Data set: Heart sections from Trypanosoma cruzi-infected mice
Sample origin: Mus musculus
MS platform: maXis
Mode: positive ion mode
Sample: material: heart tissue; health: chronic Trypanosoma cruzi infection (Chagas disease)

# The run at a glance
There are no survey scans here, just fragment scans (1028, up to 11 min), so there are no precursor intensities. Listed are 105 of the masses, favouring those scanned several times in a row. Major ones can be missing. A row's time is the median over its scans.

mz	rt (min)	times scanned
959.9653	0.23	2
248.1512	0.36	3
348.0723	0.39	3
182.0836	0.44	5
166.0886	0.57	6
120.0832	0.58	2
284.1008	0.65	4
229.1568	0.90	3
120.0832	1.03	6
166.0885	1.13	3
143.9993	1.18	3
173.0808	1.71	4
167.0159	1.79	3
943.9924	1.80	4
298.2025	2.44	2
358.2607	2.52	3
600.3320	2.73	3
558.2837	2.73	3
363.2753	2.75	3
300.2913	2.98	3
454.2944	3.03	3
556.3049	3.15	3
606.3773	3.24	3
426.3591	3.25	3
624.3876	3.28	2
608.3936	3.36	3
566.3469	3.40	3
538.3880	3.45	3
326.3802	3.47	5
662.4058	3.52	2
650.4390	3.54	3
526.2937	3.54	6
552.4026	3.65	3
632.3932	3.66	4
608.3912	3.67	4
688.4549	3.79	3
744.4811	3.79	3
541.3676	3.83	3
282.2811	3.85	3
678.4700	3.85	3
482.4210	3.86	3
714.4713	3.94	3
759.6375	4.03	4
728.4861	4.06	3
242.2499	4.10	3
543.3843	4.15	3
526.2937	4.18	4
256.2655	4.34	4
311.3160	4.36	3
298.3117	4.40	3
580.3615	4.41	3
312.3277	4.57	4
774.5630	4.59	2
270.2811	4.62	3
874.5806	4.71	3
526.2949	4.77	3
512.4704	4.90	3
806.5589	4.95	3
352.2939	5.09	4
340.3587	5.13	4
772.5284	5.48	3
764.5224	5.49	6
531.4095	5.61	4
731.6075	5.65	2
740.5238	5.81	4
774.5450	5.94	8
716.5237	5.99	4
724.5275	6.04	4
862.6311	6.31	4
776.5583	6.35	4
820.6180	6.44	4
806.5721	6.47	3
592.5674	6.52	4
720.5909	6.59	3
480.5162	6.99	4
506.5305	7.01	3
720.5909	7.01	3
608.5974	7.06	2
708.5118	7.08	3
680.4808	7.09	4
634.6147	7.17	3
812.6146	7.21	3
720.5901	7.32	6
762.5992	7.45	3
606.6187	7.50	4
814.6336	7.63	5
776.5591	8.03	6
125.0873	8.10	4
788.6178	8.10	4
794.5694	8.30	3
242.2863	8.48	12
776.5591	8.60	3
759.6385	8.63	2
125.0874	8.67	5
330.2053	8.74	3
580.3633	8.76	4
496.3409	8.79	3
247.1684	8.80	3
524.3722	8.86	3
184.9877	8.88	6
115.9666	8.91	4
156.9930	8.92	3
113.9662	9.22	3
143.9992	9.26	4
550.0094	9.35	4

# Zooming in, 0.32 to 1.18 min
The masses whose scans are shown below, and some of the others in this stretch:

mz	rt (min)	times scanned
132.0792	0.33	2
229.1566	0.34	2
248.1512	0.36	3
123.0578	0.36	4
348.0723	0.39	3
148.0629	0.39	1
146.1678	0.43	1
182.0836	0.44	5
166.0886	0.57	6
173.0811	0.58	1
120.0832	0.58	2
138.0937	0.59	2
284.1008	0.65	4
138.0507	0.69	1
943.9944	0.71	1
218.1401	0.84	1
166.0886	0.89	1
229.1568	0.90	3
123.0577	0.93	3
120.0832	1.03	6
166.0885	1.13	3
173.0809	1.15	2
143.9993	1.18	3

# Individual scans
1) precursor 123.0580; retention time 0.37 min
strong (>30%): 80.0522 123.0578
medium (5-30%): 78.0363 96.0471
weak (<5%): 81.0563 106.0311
Losses from the precursor: HCN to 96.0471, HNCO to 80.0522, CH3NO to 78.0363.

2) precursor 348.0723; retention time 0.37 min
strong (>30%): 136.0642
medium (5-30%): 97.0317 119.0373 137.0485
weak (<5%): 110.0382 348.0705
[M+H]+ of C10H14N5O7P, probably adenosine 5'-monophosphate, Nc1ncnc2c1ncn2C1OC(COP(=O)(O)O)C(O)C1O. Class: Purine nucleotides.
Structure candidates for C10H14N5O7P [M+H]+, most likely first:
- 0.81 adenosine 5'-monophosphate, Nc1ncnc2c1ncn2C1OC(COP(=O)(O)O)C(O)C1O
- 0.03 3'-AMP, Nc1ncnc2c1ncn2C1OC(CO)C(OP(=O)(O)O)C1O
- 0.16 not listed

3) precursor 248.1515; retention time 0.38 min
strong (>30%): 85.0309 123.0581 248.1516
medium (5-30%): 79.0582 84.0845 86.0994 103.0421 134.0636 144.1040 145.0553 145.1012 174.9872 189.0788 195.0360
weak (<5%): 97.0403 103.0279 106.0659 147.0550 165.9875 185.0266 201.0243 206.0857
Losses from the precursor: C6H10O5 to 86.0994.

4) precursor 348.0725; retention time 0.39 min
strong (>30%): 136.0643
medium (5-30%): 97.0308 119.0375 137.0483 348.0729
[M+H]+ of C10H14N5O7P, probably adenosine 5'-monophosphate, Nc1ncnc2c1ncn2C1OC(COP(=O)(O)O)C(O)C1O. Class: Purine nucleotides.
Structure candidates for C10H14N5O7P [M+H]+, most likely first:
- 0.81 adenosine 5'-monophosphate, Nc1ncnc2c1ncn2C1OC(COP(=O)(O)O)C(O)C1O
- 0.03 3'-AMP, Nc1ncnc2c1ncn2C1OC(CO)C(OP(=O)(O)O)C1O
- 0.16 not listed

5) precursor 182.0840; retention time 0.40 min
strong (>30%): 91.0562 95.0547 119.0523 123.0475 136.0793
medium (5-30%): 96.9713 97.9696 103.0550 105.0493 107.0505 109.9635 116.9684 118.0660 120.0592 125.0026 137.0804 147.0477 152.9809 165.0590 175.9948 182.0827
Best ion formula, uncertain: C6H16NO3S+. This scan alone may not settle the call.

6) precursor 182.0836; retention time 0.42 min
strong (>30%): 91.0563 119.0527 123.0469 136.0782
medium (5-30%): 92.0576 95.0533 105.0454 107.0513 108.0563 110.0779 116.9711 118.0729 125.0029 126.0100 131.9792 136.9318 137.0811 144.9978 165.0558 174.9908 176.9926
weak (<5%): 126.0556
Best ion formula, uncertain: C6H16NO3S+. This scan alone may not settle the call.
Annotated peaks:
- m/z 119.0527 C5H11OS+
- m/z 123.0469 C4H11O2S+
- m/z 136.0782 C5H14NOS+

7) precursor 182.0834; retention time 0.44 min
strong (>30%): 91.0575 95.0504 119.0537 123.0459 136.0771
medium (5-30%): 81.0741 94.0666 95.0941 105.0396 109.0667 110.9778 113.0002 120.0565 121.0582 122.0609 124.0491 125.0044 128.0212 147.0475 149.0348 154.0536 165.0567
Best ion formula, uncertain: C6H16NO3S+. This scan alone may not settle the call.

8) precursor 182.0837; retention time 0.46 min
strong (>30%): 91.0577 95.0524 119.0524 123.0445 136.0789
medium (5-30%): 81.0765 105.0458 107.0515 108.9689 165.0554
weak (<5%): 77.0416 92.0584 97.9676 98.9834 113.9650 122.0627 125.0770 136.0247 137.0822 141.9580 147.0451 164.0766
Best ion formula, uncertain: C6H16NO3S+. This scan alone may not settle the call.
Annotated peaks:
- m/z 91.0577 C4H11S+
- m/z 119.0524 C5H11OS+
- m/z 136.0789 C5H14NOS+

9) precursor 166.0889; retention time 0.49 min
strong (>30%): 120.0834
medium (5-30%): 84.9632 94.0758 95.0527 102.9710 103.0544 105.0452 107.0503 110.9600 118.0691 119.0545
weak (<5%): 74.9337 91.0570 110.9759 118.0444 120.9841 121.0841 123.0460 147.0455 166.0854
Losses from the precursor: CH2O2 to 120.0834. Small ions: 107.0503 C7H7O+. Candidate ion formulas, none certain: C6H16NO2S+ 0.17.

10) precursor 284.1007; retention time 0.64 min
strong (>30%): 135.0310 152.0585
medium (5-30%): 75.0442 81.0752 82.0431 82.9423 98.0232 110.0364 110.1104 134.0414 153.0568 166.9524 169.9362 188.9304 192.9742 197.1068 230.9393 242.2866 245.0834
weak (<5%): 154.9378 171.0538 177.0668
Likely formula C10H13N5O5 ([M+H]+, ion C10H14N5O5+). Class: Purine nucleosides.
Annotated peaks:
- m/z 75.0442 C3H7O2+
- m/z 98.0232 C4H4NO2+
- m/z 135.0310 C5H3N4O+
- m/z 152.0585 C7H8N2O2+•
- m/z 177.0668 C9H9N2O2+
Structure candidates for C10H13N5O5 [M+H]+, most likely first:
- 0.13 Guanosine, Nc1nc2c(ncn2C2OC(CO)C(O)C2O)c(=O)[nH]1
- 0.03 Crotonoside, Nc1nc(O)nc2c1ncn2C1OC(CO)C(O)C1O
- 0.84 not listed

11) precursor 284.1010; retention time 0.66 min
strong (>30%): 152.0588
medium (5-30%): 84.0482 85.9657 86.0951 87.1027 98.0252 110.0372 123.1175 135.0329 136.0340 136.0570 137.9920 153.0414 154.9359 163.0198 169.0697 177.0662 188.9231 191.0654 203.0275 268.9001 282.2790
Likely formula C10H13N5O5 ([M+H]+, ion C10H14N5O5+). This scan alone may not settle the call.
Annotated peaks:
- m/z 110.0372 C6H6O2+•
- m/z 152.0588 C7H8N2O2+•
- m/z 153.0414 C5H5N4O2+
- m/z 177.0662 C9H9N2O2+
Structure candidates for C10H13N5O5 [M+H]+, most likely first:
- 0.23 Guanosine, Nc1nc2c(ncn2C2OC(CO)C(O)C2O)c(=O)[nH]1
- 0.03 Crotonoside, Nc1nc(O)nc2c1ncn2C1OC(CO)C(O)C1O
- 0.74 not listed

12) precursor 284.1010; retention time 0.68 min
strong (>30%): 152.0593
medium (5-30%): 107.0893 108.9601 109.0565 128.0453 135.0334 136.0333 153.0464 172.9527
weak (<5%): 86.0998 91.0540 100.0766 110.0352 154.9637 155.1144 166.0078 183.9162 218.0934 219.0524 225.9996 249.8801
The ion is C10H14N5O5+. This scan alone may not settle the call.

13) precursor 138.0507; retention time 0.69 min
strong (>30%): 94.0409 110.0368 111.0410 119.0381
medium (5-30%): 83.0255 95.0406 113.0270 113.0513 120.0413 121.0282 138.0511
Best ion formula, uncertain: C2H8N3O4+. May be an in-source fragment.

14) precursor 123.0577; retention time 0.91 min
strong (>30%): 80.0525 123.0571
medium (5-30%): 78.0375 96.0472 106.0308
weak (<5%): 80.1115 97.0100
Losses from the precursor: HCN to 96.0472, HNCO to 80.0525.

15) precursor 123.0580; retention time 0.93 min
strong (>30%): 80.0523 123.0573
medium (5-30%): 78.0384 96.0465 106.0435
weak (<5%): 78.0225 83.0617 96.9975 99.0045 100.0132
Losses from the precursor: HCN to 96.0465, HNCO to 80.0523.

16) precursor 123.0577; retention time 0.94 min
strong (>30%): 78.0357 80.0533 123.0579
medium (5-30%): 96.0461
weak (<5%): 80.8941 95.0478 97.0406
Losses from the precursor: HCN to 96.0461, CH3NO to 78.0357.

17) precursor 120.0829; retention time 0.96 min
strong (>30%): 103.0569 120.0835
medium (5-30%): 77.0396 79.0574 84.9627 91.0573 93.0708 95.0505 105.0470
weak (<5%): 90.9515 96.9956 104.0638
Losses from the precursor: NH3 to 103.0569. Small ions: 93.0708 C7H9+, 77.0396 C6H5+.

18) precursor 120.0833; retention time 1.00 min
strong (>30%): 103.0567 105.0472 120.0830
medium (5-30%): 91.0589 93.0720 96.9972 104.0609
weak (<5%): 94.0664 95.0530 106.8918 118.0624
Best ion formula, uncertain: C5H14NS+. This scan alone may not settle the call.
Annotated peaks:
- m/z 103.0567 C5H11S+
- m/z 120.0830 C5H14NS+ precursor

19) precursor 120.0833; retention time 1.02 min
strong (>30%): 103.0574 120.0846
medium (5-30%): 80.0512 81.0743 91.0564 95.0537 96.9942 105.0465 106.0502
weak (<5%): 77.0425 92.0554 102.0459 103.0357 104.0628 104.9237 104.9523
The ion is C5H14NS+. This scan alone may not settle the call.
Annotated peaks:
- m/z 77.0425 C3H9S+
- m/z 103.0574 C5H11S+
- m/z 120.0846 C5H14NS+ precursor

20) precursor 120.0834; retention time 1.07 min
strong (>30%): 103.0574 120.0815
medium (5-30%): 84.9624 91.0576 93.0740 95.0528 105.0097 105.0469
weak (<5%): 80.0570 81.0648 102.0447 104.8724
Losses from the precursor: NH3 to 103.0574. Candidate ion formulas, none certain: C5H14NS+ 0.34.

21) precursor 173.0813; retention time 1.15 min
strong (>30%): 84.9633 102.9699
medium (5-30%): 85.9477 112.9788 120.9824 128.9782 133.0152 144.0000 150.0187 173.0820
Reads as inorganic or metal-containing ion.

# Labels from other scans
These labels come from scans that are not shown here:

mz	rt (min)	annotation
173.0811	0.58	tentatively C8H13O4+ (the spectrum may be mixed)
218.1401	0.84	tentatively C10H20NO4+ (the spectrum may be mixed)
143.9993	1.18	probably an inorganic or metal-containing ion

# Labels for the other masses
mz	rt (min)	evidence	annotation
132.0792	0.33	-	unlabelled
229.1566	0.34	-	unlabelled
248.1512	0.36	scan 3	unlabelled
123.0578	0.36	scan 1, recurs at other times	unlabelled (perhaps background, or a peak's tail)
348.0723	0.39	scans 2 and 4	likely adenosine 5'-monophosphate, C10H14N5O7P [M+H]+
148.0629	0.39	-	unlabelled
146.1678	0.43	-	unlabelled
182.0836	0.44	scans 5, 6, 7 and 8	tentatively C6H16NO3S+
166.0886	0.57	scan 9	unlabelled
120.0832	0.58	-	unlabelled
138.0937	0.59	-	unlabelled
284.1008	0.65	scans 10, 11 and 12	probably C10H13N5O5 [M+H]+
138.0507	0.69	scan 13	tentatively C2H8N3O4+
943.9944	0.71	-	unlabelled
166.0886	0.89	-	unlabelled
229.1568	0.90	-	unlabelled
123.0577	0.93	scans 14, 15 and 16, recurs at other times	unlabelled (perhaps background, or a peak's tail)
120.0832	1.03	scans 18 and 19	tentatively C5H14NS+
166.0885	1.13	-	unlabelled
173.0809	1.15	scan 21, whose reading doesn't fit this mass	unlabelled